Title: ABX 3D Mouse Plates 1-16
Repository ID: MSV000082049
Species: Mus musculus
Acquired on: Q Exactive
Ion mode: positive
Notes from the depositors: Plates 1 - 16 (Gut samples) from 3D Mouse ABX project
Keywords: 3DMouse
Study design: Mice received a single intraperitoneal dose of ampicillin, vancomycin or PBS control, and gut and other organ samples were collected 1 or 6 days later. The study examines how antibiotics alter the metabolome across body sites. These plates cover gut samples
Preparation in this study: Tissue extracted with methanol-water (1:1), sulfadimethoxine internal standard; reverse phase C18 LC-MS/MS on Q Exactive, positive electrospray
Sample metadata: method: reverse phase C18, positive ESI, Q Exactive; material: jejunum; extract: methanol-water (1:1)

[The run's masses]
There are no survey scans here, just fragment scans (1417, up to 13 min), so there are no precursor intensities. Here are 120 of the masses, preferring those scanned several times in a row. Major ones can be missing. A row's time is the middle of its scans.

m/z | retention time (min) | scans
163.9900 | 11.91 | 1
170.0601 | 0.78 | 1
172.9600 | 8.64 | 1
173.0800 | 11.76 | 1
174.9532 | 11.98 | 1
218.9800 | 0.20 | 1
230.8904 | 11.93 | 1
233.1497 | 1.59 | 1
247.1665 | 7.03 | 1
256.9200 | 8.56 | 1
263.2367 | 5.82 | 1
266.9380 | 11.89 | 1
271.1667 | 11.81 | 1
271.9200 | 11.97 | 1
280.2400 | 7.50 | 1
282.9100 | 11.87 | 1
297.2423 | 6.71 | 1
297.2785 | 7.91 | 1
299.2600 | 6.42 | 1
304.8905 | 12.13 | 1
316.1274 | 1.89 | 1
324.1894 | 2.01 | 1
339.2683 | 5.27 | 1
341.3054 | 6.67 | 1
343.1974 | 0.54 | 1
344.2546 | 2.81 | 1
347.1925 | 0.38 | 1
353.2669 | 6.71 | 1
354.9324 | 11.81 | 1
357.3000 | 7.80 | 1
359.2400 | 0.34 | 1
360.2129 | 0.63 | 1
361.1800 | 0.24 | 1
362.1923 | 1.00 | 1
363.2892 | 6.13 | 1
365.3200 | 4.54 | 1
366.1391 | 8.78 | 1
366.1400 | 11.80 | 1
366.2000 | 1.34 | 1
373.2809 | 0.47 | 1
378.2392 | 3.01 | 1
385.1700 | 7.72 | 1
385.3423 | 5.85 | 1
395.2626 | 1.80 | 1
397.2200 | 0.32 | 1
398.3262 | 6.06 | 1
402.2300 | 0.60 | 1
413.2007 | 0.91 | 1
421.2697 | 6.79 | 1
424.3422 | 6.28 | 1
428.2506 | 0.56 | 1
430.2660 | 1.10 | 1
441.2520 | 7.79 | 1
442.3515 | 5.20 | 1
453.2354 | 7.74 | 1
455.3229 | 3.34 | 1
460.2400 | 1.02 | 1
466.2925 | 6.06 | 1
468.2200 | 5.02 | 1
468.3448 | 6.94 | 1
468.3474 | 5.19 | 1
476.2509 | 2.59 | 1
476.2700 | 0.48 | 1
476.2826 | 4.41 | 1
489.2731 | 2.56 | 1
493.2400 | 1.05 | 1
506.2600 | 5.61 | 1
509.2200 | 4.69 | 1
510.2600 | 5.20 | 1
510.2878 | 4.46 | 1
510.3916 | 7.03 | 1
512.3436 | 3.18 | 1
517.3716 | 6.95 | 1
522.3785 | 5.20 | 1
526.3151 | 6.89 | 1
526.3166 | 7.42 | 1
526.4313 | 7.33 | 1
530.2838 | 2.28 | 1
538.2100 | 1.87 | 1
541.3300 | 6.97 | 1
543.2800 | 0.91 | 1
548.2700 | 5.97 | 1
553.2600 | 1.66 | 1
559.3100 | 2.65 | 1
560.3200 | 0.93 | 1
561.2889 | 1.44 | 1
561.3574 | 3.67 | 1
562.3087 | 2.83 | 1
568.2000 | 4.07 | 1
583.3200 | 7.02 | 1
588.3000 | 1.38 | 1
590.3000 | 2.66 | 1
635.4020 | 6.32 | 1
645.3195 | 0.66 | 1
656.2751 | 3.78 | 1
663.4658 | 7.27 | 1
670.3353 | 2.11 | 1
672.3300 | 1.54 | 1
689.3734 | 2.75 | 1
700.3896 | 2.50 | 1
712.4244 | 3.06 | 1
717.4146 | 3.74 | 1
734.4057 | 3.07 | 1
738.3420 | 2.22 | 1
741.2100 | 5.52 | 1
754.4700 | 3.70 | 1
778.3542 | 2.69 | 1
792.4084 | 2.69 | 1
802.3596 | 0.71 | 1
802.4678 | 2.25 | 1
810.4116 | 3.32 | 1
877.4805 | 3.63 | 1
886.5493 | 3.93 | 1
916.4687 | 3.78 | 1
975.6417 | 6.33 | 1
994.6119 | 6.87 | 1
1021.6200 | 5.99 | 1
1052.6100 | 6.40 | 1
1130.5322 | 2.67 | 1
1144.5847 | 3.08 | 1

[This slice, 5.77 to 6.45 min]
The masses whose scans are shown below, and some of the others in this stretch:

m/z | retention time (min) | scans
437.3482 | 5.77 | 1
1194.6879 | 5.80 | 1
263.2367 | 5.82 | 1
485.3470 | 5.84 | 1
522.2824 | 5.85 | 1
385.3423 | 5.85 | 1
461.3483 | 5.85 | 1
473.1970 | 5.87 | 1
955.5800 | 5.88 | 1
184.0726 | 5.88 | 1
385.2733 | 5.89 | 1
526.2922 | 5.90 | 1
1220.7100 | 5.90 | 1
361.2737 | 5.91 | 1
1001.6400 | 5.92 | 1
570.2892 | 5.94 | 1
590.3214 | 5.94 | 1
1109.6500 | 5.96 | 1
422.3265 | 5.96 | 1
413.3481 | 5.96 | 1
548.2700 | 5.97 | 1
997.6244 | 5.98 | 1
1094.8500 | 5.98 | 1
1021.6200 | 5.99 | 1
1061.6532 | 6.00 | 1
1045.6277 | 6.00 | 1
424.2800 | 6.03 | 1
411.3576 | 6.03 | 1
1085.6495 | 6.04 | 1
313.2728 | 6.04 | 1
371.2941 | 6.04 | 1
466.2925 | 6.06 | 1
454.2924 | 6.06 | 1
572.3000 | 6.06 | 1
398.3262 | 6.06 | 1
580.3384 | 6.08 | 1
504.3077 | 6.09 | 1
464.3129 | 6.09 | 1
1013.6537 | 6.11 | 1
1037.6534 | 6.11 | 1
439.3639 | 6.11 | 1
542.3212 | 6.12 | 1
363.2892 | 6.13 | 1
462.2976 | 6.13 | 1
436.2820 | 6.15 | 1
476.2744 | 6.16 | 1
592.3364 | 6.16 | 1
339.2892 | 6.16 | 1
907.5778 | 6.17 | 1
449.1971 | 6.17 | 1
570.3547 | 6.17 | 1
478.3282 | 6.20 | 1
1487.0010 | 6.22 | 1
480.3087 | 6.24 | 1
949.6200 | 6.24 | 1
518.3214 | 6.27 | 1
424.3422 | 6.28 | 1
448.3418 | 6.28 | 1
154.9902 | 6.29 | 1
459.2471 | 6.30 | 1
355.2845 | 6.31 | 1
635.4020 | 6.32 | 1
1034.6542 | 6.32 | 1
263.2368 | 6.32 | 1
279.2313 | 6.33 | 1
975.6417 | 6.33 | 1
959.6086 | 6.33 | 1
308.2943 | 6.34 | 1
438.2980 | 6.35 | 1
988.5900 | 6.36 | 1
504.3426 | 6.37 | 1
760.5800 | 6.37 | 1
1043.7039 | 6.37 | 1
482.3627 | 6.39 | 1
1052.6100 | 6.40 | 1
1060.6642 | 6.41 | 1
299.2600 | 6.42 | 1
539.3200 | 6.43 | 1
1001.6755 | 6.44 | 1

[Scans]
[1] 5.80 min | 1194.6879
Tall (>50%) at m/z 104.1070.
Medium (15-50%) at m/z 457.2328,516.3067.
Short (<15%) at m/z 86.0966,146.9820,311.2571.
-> By mass alone: 104.1070 C5H14NO+, 86.0966 C5H12N+.

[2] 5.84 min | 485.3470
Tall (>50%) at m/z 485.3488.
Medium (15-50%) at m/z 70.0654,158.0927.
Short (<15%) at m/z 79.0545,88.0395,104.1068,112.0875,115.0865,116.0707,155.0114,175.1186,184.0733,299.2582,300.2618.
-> Ion C28H45N4O3+, likely [M+H]+ of C28H44N4O3; structure open. Confidence 0.79. Class: Carboxylic acids and derivatives. This scan alone may not settle the call.

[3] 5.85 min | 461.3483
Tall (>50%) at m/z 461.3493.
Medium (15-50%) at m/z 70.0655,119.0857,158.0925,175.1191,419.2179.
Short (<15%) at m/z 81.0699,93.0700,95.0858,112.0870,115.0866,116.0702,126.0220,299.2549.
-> Likely the lipid FA 20:4 amide of arginine (C26H44N4O3, [M+H]+). Confidence 0.74.

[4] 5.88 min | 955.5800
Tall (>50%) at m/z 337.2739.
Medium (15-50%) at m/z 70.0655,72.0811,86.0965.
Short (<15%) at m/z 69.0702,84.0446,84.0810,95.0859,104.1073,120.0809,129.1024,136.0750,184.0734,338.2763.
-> Tentative composition C46H89N2O14P2+. Confidence 0.62. Class: Glycerophospholipids.

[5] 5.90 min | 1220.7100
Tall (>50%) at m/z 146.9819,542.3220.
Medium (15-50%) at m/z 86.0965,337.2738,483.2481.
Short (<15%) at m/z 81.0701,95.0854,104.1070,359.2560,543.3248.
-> By mass alone: 95.0854 C7H11+, 86.0965 C5H12N+, 81.0701 C6H9+.

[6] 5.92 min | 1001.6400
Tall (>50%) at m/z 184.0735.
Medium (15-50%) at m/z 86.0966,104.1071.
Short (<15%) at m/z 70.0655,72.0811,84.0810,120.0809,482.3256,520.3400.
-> By mass alone: 104.1071 C5H14NO+, 86.0966 C5H12N+, 72.0811 C4H10N+, 70.0655 C4H8N+.

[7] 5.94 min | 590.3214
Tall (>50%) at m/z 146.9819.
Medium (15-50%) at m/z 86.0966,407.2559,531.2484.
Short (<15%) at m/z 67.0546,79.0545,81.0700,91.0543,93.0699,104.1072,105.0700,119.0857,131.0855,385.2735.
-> Neutral losses: C3H9N to 531.2484. Fragment formulas: 531.2484 C27H41NaO7P+, 385.2735 C25H37O3+, 146.9819 C2H5NaO4P+, 86.0966 C5H12N+. Tentatively the lipid LPC 22:6 (C30H50NO7P, [M+Na]+). Confidence 0.60.

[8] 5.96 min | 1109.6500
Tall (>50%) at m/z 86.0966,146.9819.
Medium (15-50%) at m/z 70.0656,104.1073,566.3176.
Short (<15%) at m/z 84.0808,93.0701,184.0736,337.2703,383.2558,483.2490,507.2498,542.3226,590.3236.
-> Tentative composition C56H100N2NaO14P2+. Confidence 0.85. Class: Glycerophospholipids.

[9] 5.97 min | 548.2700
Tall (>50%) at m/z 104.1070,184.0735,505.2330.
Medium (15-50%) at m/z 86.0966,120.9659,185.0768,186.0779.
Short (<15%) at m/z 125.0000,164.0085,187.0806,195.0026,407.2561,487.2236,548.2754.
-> By mass alone: 104.1070 C5H14NO+, 86.0966 C5H12N+.

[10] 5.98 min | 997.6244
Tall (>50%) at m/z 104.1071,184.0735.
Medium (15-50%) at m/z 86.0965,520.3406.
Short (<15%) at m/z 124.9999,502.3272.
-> By mass alone: 104.1071 C5H14NO+, 86.0965 C5H12N+.

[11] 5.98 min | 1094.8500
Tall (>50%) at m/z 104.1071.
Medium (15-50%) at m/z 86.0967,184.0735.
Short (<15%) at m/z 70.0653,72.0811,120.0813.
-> By mass alone: 120.0813 C8H10N+, 104.1071 C5H14NO+, 86.0967 C5H12N+, 72.0811 C4H10N+, 70.0653 C4H8N+.

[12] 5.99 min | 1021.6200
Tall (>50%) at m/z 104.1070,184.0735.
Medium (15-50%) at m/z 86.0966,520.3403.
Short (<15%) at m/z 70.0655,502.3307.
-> By mass alone: 104.1070 C5H14NO+, 86.0966 C5H12N+.

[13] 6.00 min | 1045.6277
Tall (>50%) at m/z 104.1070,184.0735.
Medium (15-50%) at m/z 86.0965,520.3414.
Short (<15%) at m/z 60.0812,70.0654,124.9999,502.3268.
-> By mass alone: 104.1070 C5H14NO+, 86.0965 C5H12N+, 60.0812 C3H10N+.

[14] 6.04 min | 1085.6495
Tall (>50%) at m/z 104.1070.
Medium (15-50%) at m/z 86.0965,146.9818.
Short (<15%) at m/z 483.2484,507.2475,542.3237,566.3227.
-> Assigned ions: 146.9818 C2H5NaO4P+, 104.1070 C5H14NO+, 86.0965 C5H12N+. Tentative composition C54H100N2NaO14P2+. Confidence 0.64.

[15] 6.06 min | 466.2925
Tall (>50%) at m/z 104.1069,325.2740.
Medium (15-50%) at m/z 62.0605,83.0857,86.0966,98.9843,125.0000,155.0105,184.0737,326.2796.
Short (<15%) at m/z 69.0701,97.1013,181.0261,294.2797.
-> Neutral losses: C2H8NO4P to 325.2740. The ion is C22H45NO7P+. Confidence 0.96. Class: Glycerophospholipids. This scan alone may not settle the call.

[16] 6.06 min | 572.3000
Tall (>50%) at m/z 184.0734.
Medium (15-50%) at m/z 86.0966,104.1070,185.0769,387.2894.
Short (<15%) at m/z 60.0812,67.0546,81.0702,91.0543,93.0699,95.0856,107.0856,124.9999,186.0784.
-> Tentatively the lipid LPS 22:5 (C28H46NO9P, [M+H]+). Confidence 0.64.

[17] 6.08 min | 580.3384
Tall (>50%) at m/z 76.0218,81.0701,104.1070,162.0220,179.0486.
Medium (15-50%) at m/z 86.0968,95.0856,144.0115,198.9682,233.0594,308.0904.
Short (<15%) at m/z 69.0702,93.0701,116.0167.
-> Assigned product ions: 162.0220 C5H8NO3S+, 104.1070 C5H14NO+, 95.0856 C7H11+, 86.0968 C5H12N+, 81.0701 C6H9+, 76.0218 C2H6NS+. Tentative composition C30H50N3O6S+. Confidence 0.89. Class: Carboxylic acids and derivatives.

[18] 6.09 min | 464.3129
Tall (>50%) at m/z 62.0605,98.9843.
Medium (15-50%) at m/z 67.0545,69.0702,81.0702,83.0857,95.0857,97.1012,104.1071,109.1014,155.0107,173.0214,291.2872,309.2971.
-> Tentatively the lipid LPE O-18:2 (C23H46NO6P, [M+H]+). Confidence 0.54.

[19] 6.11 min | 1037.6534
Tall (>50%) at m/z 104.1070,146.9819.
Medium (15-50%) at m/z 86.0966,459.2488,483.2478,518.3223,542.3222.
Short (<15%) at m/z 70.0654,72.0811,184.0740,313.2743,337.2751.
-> Tentatively the lipid LPC 17:1 or its isomer PC O-17:1 (C25H50NO7P, [2M+Na]+). Another ion of the same compound would help confirm this. Confidence 0.64.

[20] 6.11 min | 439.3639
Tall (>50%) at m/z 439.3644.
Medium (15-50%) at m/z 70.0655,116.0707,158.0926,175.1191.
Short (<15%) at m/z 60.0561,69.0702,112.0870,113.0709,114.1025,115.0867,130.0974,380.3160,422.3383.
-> Neutral losses: NH3 to 422.3383. Fragments: 175.1191 C6H15N4O2+, 158.0926 C6H12N3O2+, 70.0655 C4H8N+. Tentatively the lipid FA 18:1 amide of arginine (C24H46N4O3, [M+H]+). Confidence 0.53.

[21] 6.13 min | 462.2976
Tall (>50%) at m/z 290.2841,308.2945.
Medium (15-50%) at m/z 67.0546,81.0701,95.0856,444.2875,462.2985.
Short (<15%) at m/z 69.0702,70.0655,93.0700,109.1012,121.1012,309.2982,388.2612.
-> Neutral losses: H2O to 444.2875. Likely the lipid LPE O-18:3 (C23H44NO6P, [M+H]+). Confidence 0.85.

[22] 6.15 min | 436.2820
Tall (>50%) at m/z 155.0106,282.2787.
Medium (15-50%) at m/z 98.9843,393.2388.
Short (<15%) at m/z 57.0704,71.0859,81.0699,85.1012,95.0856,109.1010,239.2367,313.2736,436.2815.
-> Assigned ions: 282.2787 C18H36NO+, 155.0106 C3H8O5P+. Likely the lipid LPE 16:0 (C21H44NO7P, [M+H-H2O]+). Confidence 0.73.

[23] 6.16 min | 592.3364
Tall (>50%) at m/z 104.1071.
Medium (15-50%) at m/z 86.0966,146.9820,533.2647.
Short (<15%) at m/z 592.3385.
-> Neutral losses: C3H9N to 533.2647. Likely the lipid LPC 22:5 (C30H52NO7P, [M+Na]+). Confidence 0.89.

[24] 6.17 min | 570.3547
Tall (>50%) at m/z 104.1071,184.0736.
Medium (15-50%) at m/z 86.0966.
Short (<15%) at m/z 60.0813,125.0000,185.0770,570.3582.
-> Elutes with scan 23, and together they fit one molecule, C30H52NO7P, as [M+Na]+ there and [M+H]+ here. [M+H]+ of LPC 22:5, C30H52NO7P (rule-based lipid annotation).

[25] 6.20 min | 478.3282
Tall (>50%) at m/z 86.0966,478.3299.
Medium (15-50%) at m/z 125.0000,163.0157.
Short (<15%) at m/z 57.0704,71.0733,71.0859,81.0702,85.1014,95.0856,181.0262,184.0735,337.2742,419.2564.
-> Neutral losses: C3H9N to 419.2564. Likely the lipid LPC 16:0 (C24H50NO7P, [M+H-H2O]+). Confidence 0.73.

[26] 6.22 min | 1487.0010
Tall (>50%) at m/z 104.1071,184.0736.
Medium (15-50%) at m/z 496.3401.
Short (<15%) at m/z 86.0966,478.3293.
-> By mass alone: 104.1071 C5H14NO+, 86.0966 C5H12N+.

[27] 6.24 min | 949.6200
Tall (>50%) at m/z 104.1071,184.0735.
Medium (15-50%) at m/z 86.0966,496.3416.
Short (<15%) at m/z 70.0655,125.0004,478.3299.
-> By mass alone: 104.1071 C5H14NO+, 86.0966 C5H12N+.

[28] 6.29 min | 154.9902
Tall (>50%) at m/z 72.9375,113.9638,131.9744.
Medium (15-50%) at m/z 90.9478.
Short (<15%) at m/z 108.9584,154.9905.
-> Reads as inorganic or metal-containing ion. Confidence 0.80.

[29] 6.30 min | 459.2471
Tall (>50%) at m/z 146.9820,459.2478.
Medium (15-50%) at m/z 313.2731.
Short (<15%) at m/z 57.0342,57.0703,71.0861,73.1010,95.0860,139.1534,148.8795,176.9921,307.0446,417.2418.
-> Fragments: 313.2731 C19H37O3+, 146.9820 C2H5NaO4P+, 71.0861 C5H11+, 57.0703 C4H9+. Tentative composition C21H41NaO7P+. Confidence 0.59. Class: Glycerophospholipids.
Possible structures for C21H41O7P [M+Na]+ (probability): 0.12 CCCCCCCCCCCCCCCC(=O)OCC(O)COP1(=O)OCCO1 (in silico); 0.88 none of these

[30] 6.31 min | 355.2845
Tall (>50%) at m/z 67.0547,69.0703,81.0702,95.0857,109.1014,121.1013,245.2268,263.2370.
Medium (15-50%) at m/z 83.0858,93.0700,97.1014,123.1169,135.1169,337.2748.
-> Neutral losses: H2O to 337.2748. Ion C21H39O4+, likely [M+H]+ of C21H38O4; structure open. Confidence 0.97.

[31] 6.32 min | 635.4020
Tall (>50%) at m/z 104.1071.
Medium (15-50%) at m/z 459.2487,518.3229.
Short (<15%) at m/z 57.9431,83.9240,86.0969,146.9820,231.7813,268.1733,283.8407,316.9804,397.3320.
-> By mass alone: 104.1071 C5H14NO+, 86.0969 C5H12N+.

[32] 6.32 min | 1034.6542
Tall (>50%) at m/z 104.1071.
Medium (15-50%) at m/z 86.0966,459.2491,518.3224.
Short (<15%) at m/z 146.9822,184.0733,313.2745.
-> By mass alone: 104.1071 C5H14NO+, 86.0966 C5H12N+.

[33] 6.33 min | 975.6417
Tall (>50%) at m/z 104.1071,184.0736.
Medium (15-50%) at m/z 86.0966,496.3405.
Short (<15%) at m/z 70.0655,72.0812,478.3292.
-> By mass alone: 104.1071 C5H14NO+, 86.0966 C5H12N+.

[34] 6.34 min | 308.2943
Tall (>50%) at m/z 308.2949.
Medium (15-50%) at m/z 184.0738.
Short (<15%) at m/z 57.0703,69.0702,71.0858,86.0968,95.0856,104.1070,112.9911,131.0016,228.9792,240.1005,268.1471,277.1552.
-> By mass alone: 104.1070 C5H14NO+, 95.0856 C7H11+, 86.0968 C5H12N+, 69.0702 C5H9+, 57.0703 C4H9+.

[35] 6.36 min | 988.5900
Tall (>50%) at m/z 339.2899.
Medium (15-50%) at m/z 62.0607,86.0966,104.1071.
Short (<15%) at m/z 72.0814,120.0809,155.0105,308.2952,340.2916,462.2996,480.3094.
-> By mass alone: 104.1071 C5H14NO+, 86.0966 C5H12N+, 62.0607 C2H8NO+.

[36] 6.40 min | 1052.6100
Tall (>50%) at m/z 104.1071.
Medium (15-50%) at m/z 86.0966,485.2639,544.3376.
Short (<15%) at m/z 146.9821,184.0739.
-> By mass alone: 104.1071 C5H14NO+, 86.0966 C5H12N+.

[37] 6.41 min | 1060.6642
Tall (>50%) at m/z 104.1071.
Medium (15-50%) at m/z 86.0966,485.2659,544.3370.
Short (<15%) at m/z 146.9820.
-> By mass alone: 104.1071 C5H14NO+, 86.0966 C5H12N+.

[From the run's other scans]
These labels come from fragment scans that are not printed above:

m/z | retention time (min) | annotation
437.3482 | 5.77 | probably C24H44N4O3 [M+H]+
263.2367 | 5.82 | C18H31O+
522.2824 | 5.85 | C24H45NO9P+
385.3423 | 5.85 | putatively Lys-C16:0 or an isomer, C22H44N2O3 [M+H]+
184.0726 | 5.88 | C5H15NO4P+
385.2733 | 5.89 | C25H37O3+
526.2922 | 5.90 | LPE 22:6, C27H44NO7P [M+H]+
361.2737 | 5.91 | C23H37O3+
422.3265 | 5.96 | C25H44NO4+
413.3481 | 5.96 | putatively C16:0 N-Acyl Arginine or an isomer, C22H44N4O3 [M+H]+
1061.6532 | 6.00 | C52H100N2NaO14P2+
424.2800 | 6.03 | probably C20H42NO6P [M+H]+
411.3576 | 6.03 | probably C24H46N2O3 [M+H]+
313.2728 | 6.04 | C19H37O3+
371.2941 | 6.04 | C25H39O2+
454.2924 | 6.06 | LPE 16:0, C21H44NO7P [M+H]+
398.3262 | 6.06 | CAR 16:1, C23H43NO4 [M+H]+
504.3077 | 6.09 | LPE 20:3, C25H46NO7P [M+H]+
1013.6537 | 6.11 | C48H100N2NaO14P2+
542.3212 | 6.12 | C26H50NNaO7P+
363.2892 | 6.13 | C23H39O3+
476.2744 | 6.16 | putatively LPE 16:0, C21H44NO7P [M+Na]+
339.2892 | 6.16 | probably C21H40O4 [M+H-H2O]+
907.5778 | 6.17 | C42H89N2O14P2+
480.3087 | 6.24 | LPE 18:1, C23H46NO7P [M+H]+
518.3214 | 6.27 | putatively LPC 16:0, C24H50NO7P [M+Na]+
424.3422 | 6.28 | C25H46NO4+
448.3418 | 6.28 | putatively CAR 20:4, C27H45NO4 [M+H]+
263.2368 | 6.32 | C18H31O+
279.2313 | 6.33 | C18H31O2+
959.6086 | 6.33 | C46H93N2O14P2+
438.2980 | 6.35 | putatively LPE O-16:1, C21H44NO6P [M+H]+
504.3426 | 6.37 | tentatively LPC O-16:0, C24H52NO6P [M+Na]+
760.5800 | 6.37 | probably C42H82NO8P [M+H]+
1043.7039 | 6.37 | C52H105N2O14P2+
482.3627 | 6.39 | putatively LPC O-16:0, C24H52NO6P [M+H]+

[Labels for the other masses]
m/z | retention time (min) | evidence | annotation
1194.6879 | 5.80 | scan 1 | unlabelled
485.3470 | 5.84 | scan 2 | probably C28H44N4O3 [M+H]+
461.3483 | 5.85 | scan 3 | likely FA 20:4 amide of arginine, C26H44N4O3 [M+H]+
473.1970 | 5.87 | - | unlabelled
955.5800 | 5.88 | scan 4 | tentatively C46H89N2O14P2+
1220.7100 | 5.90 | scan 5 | unlabelled
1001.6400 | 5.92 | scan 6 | unlabelled
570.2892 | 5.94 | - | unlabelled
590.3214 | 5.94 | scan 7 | tentatively LPC 22:6, C30H50NO7P [M+Na]+
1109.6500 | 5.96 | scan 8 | tentatively C56H100N2NaO14P2+
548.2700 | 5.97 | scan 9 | unlabelled
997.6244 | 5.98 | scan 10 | unlabelled
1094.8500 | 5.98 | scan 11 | unlabelled
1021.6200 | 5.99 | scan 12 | unlabelled
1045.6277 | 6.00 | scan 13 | unlabelled
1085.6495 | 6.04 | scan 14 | tentatively C54H100N2NaO14P2+
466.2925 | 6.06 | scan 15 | probably C22H45NO7P+
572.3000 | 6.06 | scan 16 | tentatively LPS 22:5, C28H46NO9P [M+H]+
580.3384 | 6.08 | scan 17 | tentatively C30H50N3O6S+
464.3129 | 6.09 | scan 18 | tentatively LPE O-18:2, C23H46NO6P [M+H]+
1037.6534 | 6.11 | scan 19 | tentatively LPC 17:1 or its isomer PC O-17:1, C25H50NO7P [2M+Na]+
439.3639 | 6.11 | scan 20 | tentatively FA 18:1 amide of arginine, C24H46N4O3 [M+H]+
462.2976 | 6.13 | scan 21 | likely LPE O-18:3, C23H44NO6P [M+H]+
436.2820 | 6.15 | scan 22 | likely LPE 16:0, C21H44NO7P [M+H-H2O]+
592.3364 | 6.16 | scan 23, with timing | probably [M+Na]+ of the molecule that gives 570.3547 (LPC 22:5)
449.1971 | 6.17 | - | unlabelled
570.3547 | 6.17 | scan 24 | LPC 22:5, C30H52NO7P [M+H]+
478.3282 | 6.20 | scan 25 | likely LPC 16:0, C24H50NO7P [M+H-H2O]+
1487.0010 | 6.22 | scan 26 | unlabelled
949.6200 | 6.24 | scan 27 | unlabelled
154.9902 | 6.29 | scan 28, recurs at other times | probably an inorganic or metal-containing ion (perhaps background, or a peak's tail)
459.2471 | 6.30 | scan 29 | tentatively C21H41NaO7P+
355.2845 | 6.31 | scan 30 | probably C21H38O4 [M+H]+
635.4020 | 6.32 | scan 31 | unlabelled
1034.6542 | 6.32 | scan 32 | unlabelled
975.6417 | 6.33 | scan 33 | unlabelled
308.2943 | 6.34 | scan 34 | unlabelled
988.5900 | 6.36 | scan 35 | unlabelled
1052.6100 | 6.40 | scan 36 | unlabelled
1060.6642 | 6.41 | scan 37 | unlabelled
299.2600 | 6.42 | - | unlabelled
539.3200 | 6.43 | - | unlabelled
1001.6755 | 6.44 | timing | probably [2M+K]+ of the molecule that gives 482.3627 (putatively LPC O-16:0)

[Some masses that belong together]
- At 6.17 min, 2 masses probably come from one molecule, LPC 22:5 (C30H52NO7P): 570.3547 [M+H]+ and 592.3364 [M+Na]+.
- At 6.39 min, 2 masses probably come from one molecule, putatively LPC O-16:0 (C24H52NO6P): 482.3627 [M+H]+ and 1001.6755 [2M+K]+.